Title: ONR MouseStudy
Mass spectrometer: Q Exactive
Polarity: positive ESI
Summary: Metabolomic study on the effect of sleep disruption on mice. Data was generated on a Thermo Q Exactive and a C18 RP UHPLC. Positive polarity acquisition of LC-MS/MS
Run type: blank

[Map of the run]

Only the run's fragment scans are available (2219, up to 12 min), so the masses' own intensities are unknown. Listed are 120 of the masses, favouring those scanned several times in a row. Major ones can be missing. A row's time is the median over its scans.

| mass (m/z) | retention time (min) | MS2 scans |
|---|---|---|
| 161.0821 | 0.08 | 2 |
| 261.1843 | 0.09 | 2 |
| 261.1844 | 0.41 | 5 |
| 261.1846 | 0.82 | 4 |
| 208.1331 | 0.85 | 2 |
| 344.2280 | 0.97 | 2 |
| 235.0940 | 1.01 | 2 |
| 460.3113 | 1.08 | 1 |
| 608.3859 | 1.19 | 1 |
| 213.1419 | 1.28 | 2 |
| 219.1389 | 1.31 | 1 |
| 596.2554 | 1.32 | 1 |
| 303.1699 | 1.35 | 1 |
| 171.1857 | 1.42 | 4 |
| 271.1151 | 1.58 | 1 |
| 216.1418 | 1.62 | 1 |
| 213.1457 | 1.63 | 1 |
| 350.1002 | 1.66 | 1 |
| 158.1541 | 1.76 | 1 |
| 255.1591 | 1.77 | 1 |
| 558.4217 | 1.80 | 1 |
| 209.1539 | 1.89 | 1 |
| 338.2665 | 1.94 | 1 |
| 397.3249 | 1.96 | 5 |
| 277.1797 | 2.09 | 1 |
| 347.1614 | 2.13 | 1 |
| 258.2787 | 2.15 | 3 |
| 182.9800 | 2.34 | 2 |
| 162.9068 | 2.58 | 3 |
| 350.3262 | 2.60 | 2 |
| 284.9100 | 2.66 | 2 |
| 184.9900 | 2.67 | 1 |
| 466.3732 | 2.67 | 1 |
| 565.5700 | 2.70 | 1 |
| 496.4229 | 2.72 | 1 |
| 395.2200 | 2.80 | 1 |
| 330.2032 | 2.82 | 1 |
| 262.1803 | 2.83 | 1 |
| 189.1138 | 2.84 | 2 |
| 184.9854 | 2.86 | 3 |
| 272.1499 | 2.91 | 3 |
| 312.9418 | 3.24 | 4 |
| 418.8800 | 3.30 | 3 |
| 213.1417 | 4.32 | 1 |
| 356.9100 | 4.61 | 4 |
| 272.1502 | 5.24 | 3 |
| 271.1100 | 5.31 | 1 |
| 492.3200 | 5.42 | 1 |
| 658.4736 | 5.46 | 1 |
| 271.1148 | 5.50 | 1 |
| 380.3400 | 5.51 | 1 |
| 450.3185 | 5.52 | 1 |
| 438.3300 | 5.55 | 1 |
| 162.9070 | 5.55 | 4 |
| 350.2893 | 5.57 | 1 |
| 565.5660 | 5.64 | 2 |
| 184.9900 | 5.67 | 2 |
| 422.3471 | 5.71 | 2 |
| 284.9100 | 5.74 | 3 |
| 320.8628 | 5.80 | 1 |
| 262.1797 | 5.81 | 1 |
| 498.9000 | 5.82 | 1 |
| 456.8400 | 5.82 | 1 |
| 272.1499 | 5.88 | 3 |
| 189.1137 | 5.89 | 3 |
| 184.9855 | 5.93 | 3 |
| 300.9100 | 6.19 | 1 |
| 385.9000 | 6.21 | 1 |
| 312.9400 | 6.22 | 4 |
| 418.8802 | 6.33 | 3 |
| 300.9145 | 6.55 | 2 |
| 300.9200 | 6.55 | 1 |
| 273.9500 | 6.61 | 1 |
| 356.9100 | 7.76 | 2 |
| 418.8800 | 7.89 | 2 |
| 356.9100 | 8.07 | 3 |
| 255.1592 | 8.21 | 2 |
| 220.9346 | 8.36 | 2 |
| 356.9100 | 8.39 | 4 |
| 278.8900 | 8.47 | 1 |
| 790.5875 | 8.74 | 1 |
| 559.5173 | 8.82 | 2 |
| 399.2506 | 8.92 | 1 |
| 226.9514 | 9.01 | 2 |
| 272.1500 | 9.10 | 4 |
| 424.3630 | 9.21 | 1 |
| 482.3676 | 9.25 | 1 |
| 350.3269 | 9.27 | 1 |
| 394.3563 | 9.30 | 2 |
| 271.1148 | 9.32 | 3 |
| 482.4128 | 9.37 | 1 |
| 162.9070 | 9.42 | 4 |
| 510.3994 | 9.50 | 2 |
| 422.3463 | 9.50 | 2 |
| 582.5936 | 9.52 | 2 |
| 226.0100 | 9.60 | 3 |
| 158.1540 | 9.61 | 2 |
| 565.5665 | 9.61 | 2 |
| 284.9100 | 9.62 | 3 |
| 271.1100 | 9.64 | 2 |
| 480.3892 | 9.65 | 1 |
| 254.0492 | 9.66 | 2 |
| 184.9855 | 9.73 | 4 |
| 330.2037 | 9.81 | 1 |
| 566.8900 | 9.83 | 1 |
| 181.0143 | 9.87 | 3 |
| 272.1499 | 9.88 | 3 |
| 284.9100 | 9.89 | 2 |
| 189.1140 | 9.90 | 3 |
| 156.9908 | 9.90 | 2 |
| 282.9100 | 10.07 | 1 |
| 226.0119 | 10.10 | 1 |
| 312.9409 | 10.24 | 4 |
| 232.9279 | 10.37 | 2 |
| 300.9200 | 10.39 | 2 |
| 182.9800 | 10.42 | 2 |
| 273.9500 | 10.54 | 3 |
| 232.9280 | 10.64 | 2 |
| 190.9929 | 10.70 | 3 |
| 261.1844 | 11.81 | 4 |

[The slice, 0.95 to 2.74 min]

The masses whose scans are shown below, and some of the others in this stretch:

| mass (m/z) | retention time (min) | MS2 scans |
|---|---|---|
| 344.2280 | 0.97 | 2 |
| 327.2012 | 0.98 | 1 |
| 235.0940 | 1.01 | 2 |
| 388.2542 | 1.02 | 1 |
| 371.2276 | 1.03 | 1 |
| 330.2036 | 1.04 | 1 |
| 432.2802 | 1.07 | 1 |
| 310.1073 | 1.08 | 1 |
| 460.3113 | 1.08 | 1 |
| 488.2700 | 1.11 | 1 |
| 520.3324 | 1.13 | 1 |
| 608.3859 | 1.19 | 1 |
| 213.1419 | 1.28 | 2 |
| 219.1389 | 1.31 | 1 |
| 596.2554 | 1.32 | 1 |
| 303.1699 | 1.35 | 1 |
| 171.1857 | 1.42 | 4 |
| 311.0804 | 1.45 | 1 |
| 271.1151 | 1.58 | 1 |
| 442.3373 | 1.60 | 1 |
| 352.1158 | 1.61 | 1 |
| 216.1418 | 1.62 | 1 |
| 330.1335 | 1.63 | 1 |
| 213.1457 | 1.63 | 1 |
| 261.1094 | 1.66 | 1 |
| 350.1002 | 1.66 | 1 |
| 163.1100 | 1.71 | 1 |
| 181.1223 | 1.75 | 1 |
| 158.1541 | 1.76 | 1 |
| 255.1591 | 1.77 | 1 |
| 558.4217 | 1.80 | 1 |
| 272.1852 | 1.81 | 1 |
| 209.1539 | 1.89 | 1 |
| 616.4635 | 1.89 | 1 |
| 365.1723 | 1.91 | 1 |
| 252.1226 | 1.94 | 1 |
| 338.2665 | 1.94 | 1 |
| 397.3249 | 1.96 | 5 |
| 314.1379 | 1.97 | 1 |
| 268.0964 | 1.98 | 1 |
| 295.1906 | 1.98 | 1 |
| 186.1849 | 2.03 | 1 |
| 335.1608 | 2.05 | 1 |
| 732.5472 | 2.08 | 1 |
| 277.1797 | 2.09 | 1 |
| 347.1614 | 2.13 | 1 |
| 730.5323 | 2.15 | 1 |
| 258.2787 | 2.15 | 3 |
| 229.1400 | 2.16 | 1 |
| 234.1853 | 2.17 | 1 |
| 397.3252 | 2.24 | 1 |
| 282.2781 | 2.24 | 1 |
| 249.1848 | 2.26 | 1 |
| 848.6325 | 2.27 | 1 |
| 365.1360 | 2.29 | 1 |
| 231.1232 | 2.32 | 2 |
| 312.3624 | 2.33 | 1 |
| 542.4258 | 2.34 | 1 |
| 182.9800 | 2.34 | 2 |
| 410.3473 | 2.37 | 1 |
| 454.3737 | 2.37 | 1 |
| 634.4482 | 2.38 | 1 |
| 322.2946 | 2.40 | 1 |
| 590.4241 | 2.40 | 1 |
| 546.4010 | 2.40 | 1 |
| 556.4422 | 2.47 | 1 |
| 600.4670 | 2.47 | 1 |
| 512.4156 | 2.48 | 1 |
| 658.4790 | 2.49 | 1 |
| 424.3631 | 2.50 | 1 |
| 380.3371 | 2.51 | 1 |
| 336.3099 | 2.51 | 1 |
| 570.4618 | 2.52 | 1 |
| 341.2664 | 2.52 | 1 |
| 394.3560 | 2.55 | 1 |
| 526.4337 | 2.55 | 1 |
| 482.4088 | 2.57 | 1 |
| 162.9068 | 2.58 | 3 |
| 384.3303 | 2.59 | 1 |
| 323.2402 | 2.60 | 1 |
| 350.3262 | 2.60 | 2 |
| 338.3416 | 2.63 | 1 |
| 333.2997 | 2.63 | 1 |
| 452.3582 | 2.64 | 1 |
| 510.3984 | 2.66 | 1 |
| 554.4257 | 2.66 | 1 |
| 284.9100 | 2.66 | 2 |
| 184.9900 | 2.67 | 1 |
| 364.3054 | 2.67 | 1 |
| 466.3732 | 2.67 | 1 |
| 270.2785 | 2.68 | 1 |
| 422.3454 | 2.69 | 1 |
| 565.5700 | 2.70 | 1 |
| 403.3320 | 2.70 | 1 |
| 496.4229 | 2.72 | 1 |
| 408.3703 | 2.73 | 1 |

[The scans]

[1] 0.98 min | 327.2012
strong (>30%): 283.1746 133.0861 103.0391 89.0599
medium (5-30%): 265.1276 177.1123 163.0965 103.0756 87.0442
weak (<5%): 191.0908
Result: Best structure, with high confidence: heptaethylene glycol, OCCOCCOCCOCCOCCOCCOCCO (C14H30O8, [M+H]+). Likely class: Organooxygen compounds.
Peak assignments:
  87.0442: C4H7O2+
  89.0599: C4H9O2+ (*CCOCCO)
  103.0391: C4H7O3+
  103.0756: C5H11O2+
  133.0861: C6H13O3+ (*CCOCCOCCO)
  163.0965: C7H15O4+ (*COCCOCCOCCO)
  177.1123: C8H17O4+ (*CCOCCOCCOCCO)
  265.1276: C11H21O7+
  283.1746: C12H27O7+ (C2H4O lost)
Candidates for C14H30O8 [M+H]+, with the chance of each:
  95% heptaethylene glycol, OCCOCCOCCOCCOCCOCCOCCO
  5% other

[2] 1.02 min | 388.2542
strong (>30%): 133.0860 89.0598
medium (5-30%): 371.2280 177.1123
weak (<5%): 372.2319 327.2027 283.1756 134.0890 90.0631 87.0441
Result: [M+NH4]+ of C16H34O9: Octaethylene glycol, OCCOCCOCCOCCOCCOCCOCCOCCO, or an isomer much like it.
Peak assignments:
  89.0598: C4H9O2+
  133.0860: C6H13O3+
  177.1123: C8H17O4+
  371.2280: C16H35O9+ (NH3 lost)
Candidates for C16H34O9 [M+NH4]+, with the chance of each:
  45% Octaethylene glycol, OCCOCCOCCOCCOCCOCCOCCOCCO
  55% other

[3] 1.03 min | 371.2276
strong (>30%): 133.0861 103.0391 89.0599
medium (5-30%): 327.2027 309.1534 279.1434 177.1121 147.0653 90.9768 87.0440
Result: Elutes with scan 2, and the two masses fit one molecule, C16H34O9, as [M+NH4]+ there and [M+H]+ here. Likely Octaethylene glycol, OCCOCCOCCOCCOCCOCCOCCOCCO (C16H34O9, [M+H]+).
Peak assignments:
  87.0440: C4H7O2+
  89.0599: C4H9O2+ (*CCOCCO)
  103.0391: C4H7O3+
  133.0861: C6H13O3+ (*CCOCCOCCO)
  147.0653: C6H11O4+
  177.1121: C8H17O4+ (*CCOCCOCCOCCO)
  309.1534: C13H25O8+
  327.2027: C14H31O8+ (C2H4O lost)
Candidates for C16H34O9 [M+H]+, with the chance of each:
  88% Octaethylene glycol, OCCOCCOCCOCCOCCOCCOCCOCCO
  12% other

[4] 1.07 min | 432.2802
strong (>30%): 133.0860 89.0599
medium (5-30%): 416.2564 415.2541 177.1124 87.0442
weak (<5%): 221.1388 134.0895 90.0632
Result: [M+NH4]+ of C18H38O10: Nonaethylene glycol, OCCOCCOCCOCCOCCOCCOCCOCCOCCO, or an isomer much like it. Likely class: Organooxygen compounds.
Peak assignments:
  87.0442: C4H7O2+
  89.0599: C4H9O2+
  133.0860: C6H13O3+
  177.1124: C8H17O4+
  415.2541: C18H39O10+ (NH3 lost)
Candidates for C18H38O10 [M+NH4]+, with the chance of each:
  44% Nonaethylene glycol, OCCOCCOCCOCCOCCOCCOCCOCCOCCO
  56% other

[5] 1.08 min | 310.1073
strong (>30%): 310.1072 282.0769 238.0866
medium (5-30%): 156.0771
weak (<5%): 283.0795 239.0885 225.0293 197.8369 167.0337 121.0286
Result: C18H16NO4+; most likely C18H15NO4 as [M+H]+. No structure assigned.
Peak assignments:
  121.0286: C7H5O2+ (C11H11NO2 lost)
  167.0337: C8H7O4+ (C10H9N lost)
  238.0866: C15H12NO2+ (C3H4O2 lost)
  282.0769: C16H12NO4+ (C2H4 lost)
  310.1072: precursor
Candidates for C18H15NO4 [M+H]+, with the chance of each:
  13% ethyl 4-(1,3-dioxo-4H-isoquinolin-2-yl)benzoate, CCOC(=O)c1ccc(N2C(=O)Cc3ccccc3C2=O)cc1
  5% ethyl 4-[(2-oxochromen-4-yl)amino]benzoate, CCOC(=O)c1ccc(Nc2cc(=O)oc3ccccc23)cc1
  4% ethyl 2-(4-hydroxyphenyl)-4-oxoquinoline-1-carboxylate, CCOC(=O)n1c(-c2ccc(O)cc2)cc(=O)c2ccccc21
  78% other

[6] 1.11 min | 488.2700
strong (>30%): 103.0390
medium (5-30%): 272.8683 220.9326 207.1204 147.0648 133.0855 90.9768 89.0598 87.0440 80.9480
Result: C20H42NO12+; most likely C20H38O12 as [M+NH4]+. No structure assigned.
Peak assignments:
  87.0440: C4H7O2+
  89.0598: C4H9O2+
  103.0390: C4H7O3+
  133.0855: C6H13O3+
  147.0648: C6H11O4+
Candidates for C20H38O12 [M+NH4]+, with the chance of each:
  24% COC(=O)CCOCCOCCOCCOCCOCCOCCOCCOCC(=O)O
  17% CC(=O)OCCOCCOCCOCCOCCOCCOCCOCCOCC(=O)O
  3% O=CCOCCOCCOCCOCCOCCOCCOCCOCCOCC(=O)O (in silico)
  56% other

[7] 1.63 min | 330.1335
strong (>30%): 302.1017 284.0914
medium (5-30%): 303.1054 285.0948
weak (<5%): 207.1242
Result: C18H20NO5+; most likely C18H19NO5 as [M+H]+. No structure assigned.
Peak assignments:
  284.0914: C16H14NO4+ (C2H6O lost)
  302.1017: C16H16NO5+ (C2H4 lost)

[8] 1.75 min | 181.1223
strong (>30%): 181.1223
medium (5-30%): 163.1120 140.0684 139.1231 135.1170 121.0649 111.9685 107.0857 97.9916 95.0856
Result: C11H17O2+; most likely C11H16O2 as [M+H]+. No structure assigned.
Peak assignments:
  95.0856: C7H11+ (C4H6O2 lost)
  107.0857: C8H11+ (C3H6O2 lost)
  121.0649: C8H9O+ (C3H8O lost)
  135.1170: C10H15+ (CH2O2 lost)
  163.1120: C11H15O+ (H2O lost)
  181.1223: precursor
Candidates for C11H16O2 [M+H]+, with the chance of each:
  25% Dihydroactinidiolide, CC1(C)CCCC2(C)OC(=O)C=C12
  9% 7E,10-undecadien-4-olide, C=CCC=CCCC1CCC(=O)O1
  8% 5-(but-3-en-1-yl)-3-propylfuran-2(5H)-one, C=CCCC1C=C(CCC)C(=O)O1
  4% 7-oxatricyclo[4.3.3.01,6]dodecan-8-one, O=C1CC23CCCCC2(CCC3)O1
  54% other

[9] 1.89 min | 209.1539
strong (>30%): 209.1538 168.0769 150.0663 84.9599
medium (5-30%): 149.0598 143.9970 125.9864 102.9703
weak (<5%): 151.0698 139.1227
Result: Ion formula probably C13H21O2+. The call may need more than this one scan.

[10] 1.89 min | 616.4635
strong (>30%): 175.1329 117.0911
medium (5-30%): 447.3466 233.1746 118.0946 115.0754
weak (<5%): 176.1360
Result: [M+NH4]+ of C30H62O11: PPG (10), CC(O)COC(C)COC(C)COC(C)COC(C)COC(C)COC(C)COC(C)COC(C)COC(C)CO, or an isomer much like it. Likely class: Organooxygen compounds.
Peak assignments:
  115.0754: C6H11O2+
  117.0911: C6H13O2+
  175.1329: C9H19O3+
  233.1746: C12H25O4+
Candidates for C30H62O11 [M+NH4]+, with the chance of each:
  24% PPG (10), CC(O)COC(C)COC(C)COC(C)COC(C)COC(C)COC(C)COC(C)COC(C)COC(C)CO
  10% CC(O)COC(C)COC(C)COC(C)COC(C)COCC(C)OCC(C)OCC(C)OCC(C)OCC(C)O
  66% other

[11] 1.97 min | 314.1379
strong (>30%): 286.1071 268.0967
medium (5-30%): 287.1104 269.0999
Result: Best structure, with high confidence: Coumarin 314, CCOC(=O)c1cc2cc3c4c(c2oc1=O)CCCN4CCC3 (C18H19NO4, [M+H]+).
Peak assignments:
  268.0967: C16H14NO3+ (C2H6O lost)
  286.1071: C16H16NO4+ (C2H4 lost)
Candidates for C18H19NO4 [M+H]+, with the chance of each:
  94% Coumarin 314, CCOC(=O)c1cc2cc3c4c(c2oc1=O)CCCN4CCC3
  6% other

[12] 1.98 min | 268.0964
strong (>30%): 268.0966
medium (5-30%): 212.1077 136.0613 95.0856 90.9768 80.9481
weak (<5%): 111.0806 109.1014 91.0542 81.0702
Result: Not annotated.

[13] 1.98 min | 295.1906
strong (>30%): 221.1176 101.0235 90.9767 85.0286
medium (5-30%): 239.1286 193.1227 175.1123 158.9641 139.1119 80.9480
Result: Composition C17H27O4+; not identified further.
Peak assignments:
  85.0286: C4H5O2+
  101.0235: C4H5O3+ (C13H22O lost)
  139.1119: C9H15O+ (C8H12O3 lost)
  175.1123: C12H15O+ (C5H12O3 lost)
  193.1227: C12H17O2+ (C5H10O2 lost)
  221.1176: C13H17O3+ (C4H10O lost)
  239.1286: C13H19O4+ (C4H8 lost)

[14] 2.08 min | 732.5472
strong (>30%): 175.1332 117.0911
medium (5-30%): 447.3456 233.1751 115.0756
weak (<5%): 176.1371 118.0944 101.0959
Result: Tentatively PPG (12), CC(O)COC(C)COC(C)COC(C)COC(C)COC(C)COC(C)COC(C)COC(C)COC(C)COC(C)COC(C)CO (C36H74O13, [M+NH4]+). Likely class: Organooxygen compounds.
Peak assignments:
  115.0756: C6H11O2+
  117.0911: C6H13O2+
  175.1332: C9H19O3+
  233.1751: C12H25O4+
Candidates for C36H74O13 [M+NH4]+, with the chance of each:
  68% PPG (12), CC(O)COC(C)COC(C)COC(C)COC(C)COC(C)COC(C)COC(C)COC(C)COC(C)COC(C)COC(C)CO
  5% OCCCOCCCOCCCOCCCOCCCOCCCOCCCOCCCOCCCOCCCOCCCOCCCO
  27% other

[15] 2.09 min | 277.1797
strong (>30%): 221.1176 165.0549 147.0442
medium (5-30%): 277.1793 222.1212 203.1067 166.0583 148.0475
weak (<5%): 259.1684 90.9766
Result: Composition C17H25O3+; not identified further.
Peak assignments:
  147.0442: C9H7O2+ (C8H18O lost)
  165.0549: C9H9O3+ (C8H16 lost)
  203.1067: C13H15O2+ (C4H10O lost)
  221.1176: C13H17O3+ (C4H8 lost)
  277.1793: precursor

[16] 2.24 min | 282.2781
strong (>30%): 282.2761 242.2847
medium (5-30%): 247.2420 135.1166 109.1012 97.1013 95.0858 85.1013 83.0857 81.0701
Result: Composition C18H36NO+; not identified further.
Peak assignments:
  81.0701: C6H9+
  83.0857: C6H11+ (C12H25NO lost)
  85.1013: C6H13+ (C12H23NO lost)
  95.0858: C7H11+ (C11H25NO lost)
  97.1013: C7H13+ (C11H23NO lost)
  109.1012: C8H13+ (C10H23NO lost)
  135.1166: C10H15+
  247.2420: C18H31+ (H2O + NH3 lost)
  282.2761: precursor

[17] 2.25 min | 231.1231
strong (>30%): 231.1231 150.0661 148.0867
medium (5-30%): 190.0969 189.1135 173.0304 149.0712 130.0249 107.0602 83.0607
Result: Composition C12H15N4O+; not identified further. A better scan would help confirm this.
Peak assignments:
  83.0607: C4H7N2+ (C8H8N2O lost)
  107.0602: C6H7N2+ (C6H8N2O lost)
  148.0867: C8H10N3+ (C4H5NO lost)
  149.0712: C8H9N2O+ (C4H6N2 lost)
  150.0661: C7H8N3O+ (C5H7N lost)
  189.1135: C10H13N4+ (C2H2O lost)
  190.0969: C10H12N3O+ (C2H3N lost)
  231.1231: precursor

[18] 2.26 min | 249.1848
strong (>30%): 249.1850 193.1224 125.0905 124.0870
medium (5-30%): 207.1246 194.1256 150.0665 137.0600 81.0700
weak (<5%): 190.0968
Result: Neutral losses: C4H8 to 193.1224.

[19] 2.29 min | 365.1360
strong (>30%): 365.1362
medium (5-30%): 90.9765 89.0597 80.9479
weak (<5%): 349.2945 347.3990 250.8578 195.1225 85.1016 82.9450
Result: Not annotated.

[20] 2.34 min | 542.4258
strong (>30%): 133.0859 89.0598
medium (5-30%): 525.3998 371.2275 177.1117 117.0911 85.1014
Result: Level 3: related to the [M+NH4]+ ion of Polidocanol, CCCCCCCCCCCCOCCOCCOCCOCCOCCOCCOCCOCCOCCO, with -C3H6O (-58.0419 Da). Likely C27H56O9, observed as [M+NH4]+. Treat the relationship as a lead only.
Peak assignments:
  85.1014: C6H13+
  89.0598: C4H9O2+
  117.0911: C6H13O2+
  133.0859: C6H13O3+
  177.1117: C8H17O4+
  371.2275: C16H35O9+ (C11H25N lost)
  525.3998: C27H57O9+ (NH3 lost)

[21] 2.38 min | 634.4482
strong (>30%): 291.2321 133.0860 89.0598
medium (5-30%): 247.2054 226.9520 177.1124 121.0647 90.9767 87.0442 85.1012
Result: C33H60O10, [M+NH4]+: Nonoxynol-9 or an isomer (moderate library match). CCCCCCCCCc1ccc(OCCOCCOCCOCCOCCOCCOCCOCCOCCO)cc1.
Peak assignments:
  85.1012: C6H13+
  87.0442: C4H7O2+
  89.0598: C4H9O2+
  121.0647: C8H9O+
  133.0860: C6H13O3+
  177.1124: C8H17O4+
  247.2054: C17H27O+
  291.2321: C19H31O2+

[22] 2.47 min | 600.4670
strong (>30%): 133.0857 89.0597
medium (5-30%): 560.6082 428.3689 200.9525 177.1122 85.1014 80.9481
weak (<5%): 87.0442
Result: Likely Polidocanol, CCCCCCCCCCCCOCCOCCOCCOCCOCCOCCOCCOCCOCCO or a close isomer (C30H62O10, [M+NH4]+).
Peak assignments:
  85.1014: C6H13+
  87.0442: C4H7O2+
  89.0597: C4H9O2+
  133.0857: C6H13O3+
  177.1122: C8H17O4+

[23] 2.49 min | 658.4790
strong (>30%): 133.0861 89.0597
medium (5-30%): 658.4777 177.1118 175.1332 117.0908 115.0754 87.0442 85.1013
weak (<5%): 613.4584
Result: Unknown.

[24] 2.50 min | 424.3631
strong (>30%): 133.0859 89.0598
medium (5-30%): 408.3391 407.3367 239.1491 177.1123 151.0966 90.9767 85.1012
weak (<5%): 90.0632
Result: [M+NH4]+ of C22H46O6: Laureth-5, CCCCCCCCCCCCOCCOCCOCCOCCOCCO, or an isomer much like it.
Peak assignments:
  85.1012: C6H13+
  151.0966: C6H15O4+
  239.1491: C10H23O6+ (C12H27N lost)
  407.3367: C22H47O6+ (NH3 lost)
Candidates for C22H46O6 [M+NH4]+, with the chance of each:
  47% Laureth-5, CCCCCCCCCCCCOCCOCCOCCOCCOCCO
  53% other

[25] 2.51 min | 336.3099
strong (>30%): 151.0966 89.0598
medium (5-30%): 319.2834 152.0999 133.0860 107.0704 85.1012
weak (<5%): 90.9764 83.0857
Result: [M+NH4]+ of C18H38O4: Triethylene Glycol Monododecyl Ether, CCCCCCCCCCCCOCCOCCOCCO, or an isomer much like it.
Peak assignments:
  85.1012: C6H13+
  107.0704: C4H11O3+
  151.0966: C6H15O4+ (C12H27N lost)
  319.2834: C18H39O4+ (NH3 lost)
Candidates for C18H38O4 [M+NH4]+, with the chance of each:
  48% Triethylene Glycol Monododecyl Ether, CCCCCCCCCCCCOCCOCCOCCO
  6% 2-[2-[2-(10-methylundecoxy)ethoxy]ethoxy]ethanol, CC(C)CCCCCCCCCOCCOCCOCCO
  5% 2-[2-[2-(3-methylundecoxy)ethoxy]ethoxy]ethanol, CCCCCCCCC(C)CCOCCOCCOCCO
  4% 2-[2-[2-(9-methylundecoxy)ethoxy]ethoxy]ethanol, CCC(C)CCCCCCCCOCCOCCOCCO
  3% 2-[2-[2-(5-methylundecoxy)ethoxy]ethoxy]ethanol, CCCCCCC(C)CCCCOCCOCCOCCO
  34% other

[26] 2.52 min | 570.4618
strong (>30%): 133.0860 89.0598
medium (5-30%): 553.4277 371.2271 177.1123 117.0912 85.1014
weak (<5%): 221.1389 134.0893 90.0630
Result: C29H64NO9+; most likely C29H60O9 as [M+NH4]+. No structure assigned.
Peak assignments:
  85.1014: C6H13+
  89.0598: C4H9O2+
  117.0912: C6H13O2+
  133.0860: C6H13O3+
  177.1123: C8H17O4+
  221.1389: C10H21O5+
  371.2271: C16H35O9+ (C13H29N lost)
  553.4277: C29H61O9+ (NH3 lost)
Candidates for C29H60O9 [M+NH4]+, with the chance of each:
  26% CCCCCCCCCCCC(C)OCCOCCOCCOCCOCCOCCOCCOCCO
  14% CCCCCCCCCCCCCOCCOCCOCCOCCOCCOCCOCCOCCO
  4% CCCCCCCCCCC(CC)OCCOCCOCCOCCOCCOCCOCCOCCO (in silico)
  3% CCCCCCC(CCCCCC)OCCOCCOCCOCCOCCOCCOCCOCCO (in silico)
  53% other

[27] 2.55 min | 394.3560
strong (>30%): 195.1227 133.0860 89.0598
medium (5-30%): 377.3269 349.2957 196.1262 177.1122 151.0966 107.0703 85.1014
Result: C21H48NO5+; most likely C21H44O5 as [M+NH4]+. No structure assigned.
Peak assignments:
  85.1014: C6H13+
  107.0703: C4H11O3+
  151.0966: C6H15O4+
  195.1227: C8H19O5+ (C13H29N lost)
  349.2957: C19H41O5+ (C2H7N lost)
  377.3269: C21H45O5+ (NH3 lost)
Candidates for C21H44O5 [M+NH4]+, with the chance of each:
  9% 2-[2-[2-(2-tridecoxyethoxy)ethoxy]ethoxy]ethanol, CCCCCCCCCCCCCOCCOCCOCCOCCO
  6% 2-[2-[2-(2-tridecan-7-yloxyethoxy)ethoxy]ethoxy]ethanol, CCCCCCC(CCCCCC)OCCOCCOCCOCCO
  4% CCCCCCCCCCCC(C)OCCOCCOCCOCCO (in silico)
  81% other

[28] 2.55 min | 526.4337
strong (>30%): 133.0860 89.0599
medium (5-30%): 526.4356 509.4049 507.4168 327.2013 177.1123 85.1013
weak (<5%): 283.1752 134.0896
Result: C27H60NO8+; most likely C27H56O8 as [M+NH4]+. No structure assigned. A better scan would help confirm this.
Peak assignments:
  85.1013: C6H13+
  283.1752: C12H27O7+
  327.2013: C14H31O8+ (C13H29N lost)
  509.4049: C27H57O8+ (NH3 lost)
  526.4356: precursor
Candidates for C27H56O8 [M+NH4]+, with the chance of each:
  14% CCCCCCCCCCCCCOCCOCCOCCOCCOCCOCCOCCO
  7% CCCCCCCCCCCC(C)OCCOCCOCCOCCOCCOCCOCCO (in silico)
  79% other

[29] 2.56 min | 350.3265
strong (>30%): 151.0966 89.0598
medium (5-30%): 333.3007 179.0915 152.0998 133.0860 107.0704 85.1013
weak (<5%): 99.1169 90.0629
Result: [M+NH4]+ of C19H40O4; a weak lead is 2-[2-(2-tridecoxyethoxy)ethoxy]ethanol, CCCCCCCCCCCCCOCCOCCOCCO or something close to it. Likely class: Organooxygen compounds.
Peak assignments:
  85.1013: C6H13+
  107.0704: C4H11O3+
  151.0966: C6H15O4+ (C13H29N lost)
  333.3007: C19H41O4+ (NH3 lost)
Candidates for C19H40O4 [M+NH4]+, with the chance of each:
  31% 2-[2-(2-tridecoxyethoxy)ethoxy]ethanol, CCCCCCCCCCCCCOCCOCCOCCO
  9% 2-[2-(2-tridecan-2-yloxyethoxy)ethoxy]ethanol, CCCCCCCCCCCC(C)OCCOCCOCCO
  60% other

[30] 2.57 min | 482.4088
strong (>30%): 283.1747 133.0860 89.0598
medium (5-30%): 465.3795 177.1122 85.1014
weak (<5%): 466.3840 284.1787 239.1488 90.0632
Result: C25H56NO7+; most likely C25H52O7 as [M+NH4]+. No structure assigned.
Peak assignments:
  85.1014: C6H13+
  283.1747: C12H27O7+ (C13H29N lost)
  465.3795: C25H53O7+ (NH3 lost)
Candidates for C25H52O7 [M+NH4]+, with the chance of each:
  50% CCCCCCCCCCCCCOCCOCCOCCOCCOCCOCCO
  50% other

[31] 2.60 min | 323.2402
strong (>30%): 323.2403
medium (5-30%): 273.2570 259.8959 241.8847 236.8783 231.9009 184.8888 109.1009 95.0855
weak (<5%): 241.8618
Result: Not annotated.

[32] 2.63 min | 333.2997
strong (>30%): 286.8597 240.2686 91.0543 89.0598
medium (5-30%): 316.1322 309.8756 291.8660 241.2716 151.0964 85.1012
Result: Elutes with scan 29, and together they fit one molecule, C19H40O4, as [M+NH4]+ there and [M+H]+ here. So this ion is probably C19H41O4+.

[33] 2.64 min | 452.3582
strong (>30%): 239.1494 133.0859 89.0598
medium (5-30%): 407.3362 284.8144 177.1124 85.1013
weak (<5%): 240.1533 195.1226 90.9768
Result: C23H50NO7+; most likely C23H46O7 as [M+NH4]+. No structure assigned.
Peak assignments:
  85.1013: C6H13+
  89.0598: C4H9O2+
  133.0859: C6H13O3+
  177.1124: C8H17O4+
  195.1226: C8H19O5+
  239.1494: C10H23O6+
  407.3362: C22H47O6+ (CH3NO lost)
Candidates for C23H46O7 [M+NH4]+, with the chance of each:
  8% C=CCCCCCCCCCOCCOCCOCCOCCOCCOCCO
  8% CCCCCCCCCCCCOCCOCCOCCOCCOCCOC=O (in silico)
  84% other

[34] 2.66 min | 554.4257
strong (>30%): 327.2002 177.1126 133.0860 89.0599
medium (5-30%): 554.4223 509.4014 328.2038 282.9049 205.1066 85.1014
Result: C28H60NO9+; most likely C28H56O9 as [M+NH4]+. No structure assigned.
Peak assignments:
  85.1014: C6H13+
  89.0599: C4H9O2+
  133.0860: C6H13O3+
  177.1126: C8H17O4+
  205.1066: C9H17O5+
  327.2002: C14H31O8+
  554.4223: precursor
Candidates for C28H56O9 [M+NH4]+, with the chance of each:
  14% CCCCCCCCCCCCCOCCOCCOCCOCCOCCOCCOCCOC=O (in silico)
  86% other

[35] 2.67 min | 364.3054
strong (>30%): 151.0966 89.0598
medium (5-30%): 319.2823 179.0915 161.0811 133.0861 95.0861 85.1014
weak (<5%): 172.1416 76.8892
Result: C19H42NO5+; most likely C19H38O5 as [M+NH4]+. No structure assigned.
Peak assignments:
  85.1014: C6H13+
  95.0861: C7H11+
  151.0966: C6H15O4+
  161.0811: C7H13O4+
  179.0915: C7H15O5+ (C12H27N lost)

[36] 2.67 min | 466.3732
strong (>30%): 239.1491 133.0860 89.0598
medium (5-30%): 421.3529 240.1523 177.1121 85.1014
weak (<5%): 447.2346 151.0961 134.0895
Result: C24H52NO7+; most likely C24H48O7 as [M+NH4]+. No structure assigned. Likely class: Carboxylic acids and derivatives.
Peak assignments:
  85.1014: C6H13+
  151.0961: C6H15O4+
  239.1491: C10H23O6+
  421.3529: C23H49O6+ (CH3NO lost)

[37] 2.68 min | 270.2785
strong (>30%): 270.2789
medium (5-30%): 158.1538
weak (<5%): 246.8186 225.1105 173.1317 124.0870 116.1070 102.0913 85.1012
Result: [M+H]+ of C17H35NO; a weak lead is N-octylnonanamide, CCCCCCCCNC(=O)CCCCCCCC or something close to it.
Peak assignments:
  85.1012: C6H13+ (C11H23NO lost)
  102.0913: C5H12NO+ (C12H24 lost)
  116.1070: C6H14NO+ (C11H22 lost)
  158.1538: C9H20NO+ (C8H16 lost)
  270.2789: precursor
Candidates for C17H35NO [M+H]+, with the chance of each:
  29% N-octylnonanamide, CCCCCCCCNC(=O)CCCCCCCC
  8% 7-methyl-N-octyloctanamide, CCCCCCCCNC(=O)CCCCCC(C)C
  5% N-dodecylpentanamide, CCCCCCCCCCCCNC(=O)CCCC
  58% other

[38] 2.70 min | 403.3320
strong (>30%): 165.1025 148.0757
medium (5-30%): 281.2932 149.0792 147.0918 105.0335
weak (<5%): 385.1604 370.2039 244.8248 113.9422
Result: C25H43N2O2+; most likely C25H42N2O2 as [M+H]+. No structure assigned.
Peak assignments:
  105.0335: C7H5O+
  147.0918: C9H11N2+
  148.0757: C9H10NO+
  165.1025: C9H13N2O+

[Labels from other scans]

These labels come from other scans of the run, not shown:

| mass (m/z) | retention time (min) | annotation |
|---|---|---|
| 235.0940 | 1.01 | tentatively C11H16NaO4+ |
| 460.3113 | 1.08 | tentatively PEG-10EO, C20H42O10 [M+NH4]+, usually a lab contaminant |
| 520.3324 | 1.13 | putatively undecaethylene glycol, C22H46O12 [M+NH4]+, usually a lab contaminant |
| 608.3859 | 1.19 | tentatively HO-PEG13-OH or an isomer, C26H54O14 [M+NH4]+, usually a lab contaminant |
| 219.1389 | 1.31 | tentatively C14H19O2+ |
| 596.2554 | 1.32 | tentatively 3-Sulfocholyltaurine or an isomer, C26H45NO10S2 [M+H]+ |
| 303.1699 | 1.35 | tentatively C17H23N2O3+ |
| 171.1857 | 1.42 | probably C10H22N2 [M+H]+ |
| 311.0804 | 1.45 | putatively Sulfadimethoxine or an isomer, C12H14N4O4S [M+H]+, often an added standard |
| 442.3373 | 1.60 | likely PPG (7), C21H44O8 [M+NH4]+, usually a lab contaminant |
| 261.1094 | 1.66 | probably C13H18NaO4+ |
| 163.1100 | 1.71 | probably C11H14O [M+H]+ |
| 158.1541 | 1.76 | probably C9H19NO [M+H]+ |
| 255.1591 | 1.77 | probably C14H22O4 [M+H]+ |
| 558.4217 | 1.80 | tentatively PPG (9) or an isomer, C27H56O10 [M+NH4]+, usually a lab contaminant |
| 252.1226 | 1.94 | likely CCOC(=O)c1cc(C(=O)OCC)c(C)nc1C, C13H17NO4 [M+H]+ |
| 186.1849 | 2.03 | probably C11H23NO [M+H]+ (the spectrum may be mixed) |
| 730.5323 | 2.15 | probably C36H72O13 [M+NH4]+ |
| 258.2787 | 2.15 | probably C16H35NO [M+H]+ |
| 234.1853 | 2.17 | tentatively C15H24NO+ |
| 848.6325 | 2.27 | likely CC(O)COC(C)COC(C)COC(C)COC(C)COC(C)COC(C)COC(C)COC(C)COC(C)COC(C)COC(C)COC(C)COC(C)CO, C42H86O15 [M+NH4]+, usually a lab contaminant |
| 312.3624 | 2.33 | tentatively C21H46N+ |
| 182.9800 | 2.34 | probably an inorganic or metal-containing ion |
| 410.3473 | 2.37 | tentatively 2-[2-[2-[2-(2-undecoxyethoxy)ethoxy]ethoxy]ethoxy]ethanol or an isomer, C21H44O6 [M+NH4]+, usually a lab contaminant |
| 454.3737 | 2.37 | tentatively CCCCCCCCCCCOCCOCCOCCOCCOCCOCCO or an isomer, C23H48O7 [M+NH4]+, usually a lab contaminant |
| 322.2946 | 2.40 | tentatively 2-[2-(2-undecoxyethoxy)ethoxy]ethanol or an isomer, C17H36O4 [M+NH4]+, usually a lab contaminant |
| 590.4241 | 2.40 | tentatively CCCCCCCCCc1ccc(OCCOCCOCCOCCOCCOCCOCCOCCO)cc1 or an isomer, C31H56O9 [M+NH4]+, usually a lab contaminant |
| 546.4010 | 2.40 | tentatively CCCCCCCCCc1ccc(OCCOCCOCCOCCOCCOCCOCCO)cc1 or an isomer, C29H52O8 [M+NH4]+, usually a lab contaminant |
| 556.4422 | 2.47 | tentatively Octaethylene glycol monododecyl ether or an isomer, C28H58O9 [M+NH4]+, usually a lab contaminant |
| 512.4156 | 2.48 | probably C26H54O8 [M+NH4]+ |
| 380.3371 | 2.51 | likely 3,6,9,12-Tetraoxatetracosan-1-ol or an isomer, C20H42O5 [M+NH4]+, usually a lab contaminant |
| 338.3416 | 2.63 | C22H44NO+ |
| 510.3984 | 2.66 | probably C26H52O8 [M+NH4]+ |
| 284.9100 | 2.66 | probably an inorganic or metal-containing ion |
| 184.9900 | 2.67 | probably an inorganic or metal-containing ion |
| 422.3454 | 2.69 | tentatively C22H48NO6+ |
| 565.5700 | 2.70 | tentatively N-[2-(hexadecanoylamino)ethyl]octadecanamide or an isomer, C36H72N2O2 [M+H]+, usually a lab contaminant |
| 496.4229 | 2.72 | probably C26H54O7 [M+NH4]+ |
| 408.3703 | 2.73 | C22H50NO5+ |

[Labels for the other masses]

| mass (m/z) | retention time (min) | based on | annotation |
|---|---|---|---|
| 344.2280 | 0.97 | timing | probably [M+NH4]+ of the molecule that gives 327.2012 (heptaethylene glycol), usually a lab contaminant |
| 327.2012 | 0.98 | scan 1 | heptaethylene glycol, C14H30O8 [M+H]+, usually a lab contaminant |
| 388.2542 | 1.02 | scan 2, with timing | probably [M+NH4]+ of the molecule that gives 371.2276 (likely Octaethylene glycol), usually a lab contaminant |
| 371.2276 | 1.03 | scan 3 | likely Octaethylene glycol, C16H34O9 [M+H]+, usually a lab contaminant |
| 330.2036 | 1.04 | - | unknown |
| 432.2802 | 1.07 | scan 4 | Nonaethylene glycol or an isomer, C18H38O10 [M+NH4]+, usually a lab contaminant |
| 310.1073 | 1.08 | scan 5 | probably C18H15NO4 [M+H]+ |
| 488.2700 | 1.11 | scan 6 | probably C20H38O12 [M+NH4]+ |
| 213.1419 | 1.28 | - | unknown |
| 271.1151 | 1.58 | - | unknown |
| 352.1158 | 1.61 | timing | probably [M+Na]+ of the molecule that gives 330.1335 (C18H19NO5) |
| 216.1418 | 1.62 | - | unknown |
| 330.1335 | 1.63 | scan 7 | probably C18H19NO5 [M+H]+ |
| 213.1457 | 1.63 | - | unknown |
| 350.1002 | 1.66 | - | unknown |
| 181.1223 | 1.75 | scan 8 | probably C11H16O2 [M+H]+ |
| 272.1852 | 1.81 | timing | probably [M+NH4]+ of the molecule that gives 255.1591 (C14H22O4) |
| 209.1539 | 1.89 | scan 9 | tentatively C13H21O2+ |
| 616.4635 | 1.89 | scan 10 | PPG (10) or an isomer, C30H62O11 [M+NH4]+, usually a lab contaminant |
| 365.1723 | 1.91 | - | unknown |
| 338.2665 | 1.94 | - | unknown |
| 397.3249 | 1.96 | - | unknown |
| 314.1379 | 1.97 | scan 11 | Coumarin 314, C18H19NO4 [M+H]+, usually a lab contaminant |
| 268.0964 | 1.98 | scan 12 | unknown |
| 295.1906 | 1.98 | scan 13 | C17H27O4+ |
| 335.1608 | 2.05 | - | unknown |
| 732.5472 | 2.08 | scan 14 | tentatively PPG (12), C36H74O13 [M+NH4]+, usually a lab contaminant |
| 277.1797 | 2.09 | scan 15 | C17H25O3+ |
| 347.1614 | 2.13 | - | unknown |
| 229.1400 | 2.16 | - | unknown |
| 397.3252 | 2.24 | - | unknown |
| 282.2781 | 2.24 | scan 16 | C18H36NO+ |
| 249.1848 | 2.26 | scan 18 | unknown |
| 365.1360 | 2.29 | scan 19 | unknown |
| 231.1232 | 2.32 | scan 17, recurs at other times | probably C12H15N4O+ (perhaps background, or a peak's tail) |
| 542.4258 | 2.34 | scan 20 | probably C27H56O9 [M+NH4]+, in a PEG-type series, so probably a contaminant |
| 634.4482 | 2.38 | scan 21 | tentatively Nonoxynol-9 or an isomer, C33H60O10 [M+NH4]+, usually a lab contaminant |
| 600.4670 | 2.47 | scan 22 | likely Polidocanol or an isomer, C30H62O10 [M+NH4]+, usually a lab contaminant |
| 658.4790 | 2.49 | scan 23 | unknown |
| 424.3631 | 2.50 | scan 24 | Laureth-5 or an isomer, C22H46O6 [M+NH4]+, usually a lab contaminant |
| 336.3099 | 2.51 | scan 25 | Triethylene Glycol Monododecyl Ether or an isomer, C18H38O4 [M+NH4]+, usually a lab contaminant |
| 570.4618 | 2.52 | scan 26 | probably C29H60O9 [M+NH4]+ |
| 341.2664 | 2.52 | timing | probably [M+Na]+ of the molecule that gives 336.3099 (Triethylene Glycol Monododecyl Ether or an isomer), usually a lab contaminant |
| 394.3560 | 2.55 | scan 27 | probably C21H44O5 [M+NH4]+ |
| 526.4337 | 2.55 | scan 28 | probably C27H56O8 [M+NH4]+ |
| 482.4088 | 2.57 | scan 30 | probably C25H52O7 [M+NH4]+ |
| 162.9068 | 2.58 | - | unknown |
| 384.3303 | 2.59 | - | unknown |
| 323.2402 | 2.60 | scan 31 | unknown |
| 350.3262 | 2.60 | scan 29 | tentatively 2-[2-(2-tridecoxyethoxy)ethoxy]ethanol or an isomer, C19H40O4 [M+NH4]+, usually a lab contaminant |
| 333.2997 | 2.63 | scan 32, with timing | probably [M+H]+ of the molecule that gives 350.3262 (tentatively 2-[2-(2-tridecoxyethoxy)ethoxy]ethanol or an isomer), usually a lab contaminant |
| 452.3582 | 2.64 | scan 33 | probably C23H46O7 [M+NH4]+ |
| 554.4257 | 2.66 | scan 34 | probably C28H56O9 [M+NH4]+ |
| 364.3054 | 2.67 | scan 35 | probably C19H38O5 [M+NH4]+ |
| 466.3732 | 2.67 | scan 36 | probably C24H48O7 [M+NH4]+ |
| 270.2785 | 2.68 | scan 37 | tentatively N-octylnonanamide or an isomer, C17H35NO [M+H]+, usually a lab contaminant |
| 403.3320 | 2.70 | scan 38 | probably C25H42N2O2 [M+H]+ |

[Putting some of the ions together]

- At 0.98 min, 2 masses probably come from one molecule, heptaethylene glycol (C14H30O8), usually a lab contaminant: 327.2012 [M+H]+ and 344.2280 [M+NH4]+.
- At 1.03 min, 2 masses probably come from one molecule, likely Octaethylene glycol (C16H34O9), usually a lab contaminant: 371.2276 [M+H]+ and 388.2542 [M+NH4]+.
- At 1.63 min, 2 masses probably come from one molecule, C18H19NO5: 330.1335 [M+H]+ and 352.1158 [M+Na]+.
- At 1.77 min, 2 masses probably come from one molecule, C14H22O4: 255.1591 [M+H]+ and 272.1852 [M+NH4]+.
- At 2.51 min, 2 masses probably come from one molecule, Triethylene Glycol Monododecyl Ether or an isomer (C18H38O4), usually a lab contaminant: 336.3099 [M+NH4]+ and 341.2664 [M+Na]+.
- At 2.60 min, 2 masses probably come from one molecule, tentatively 2-[2-(2-tridecoxyethoxy)ethoxy]ethanol or an isomer (C19H40O4), usually a lab contaminant: 350.3262 [M+NH4]+ and 333.2997 [M+H]+.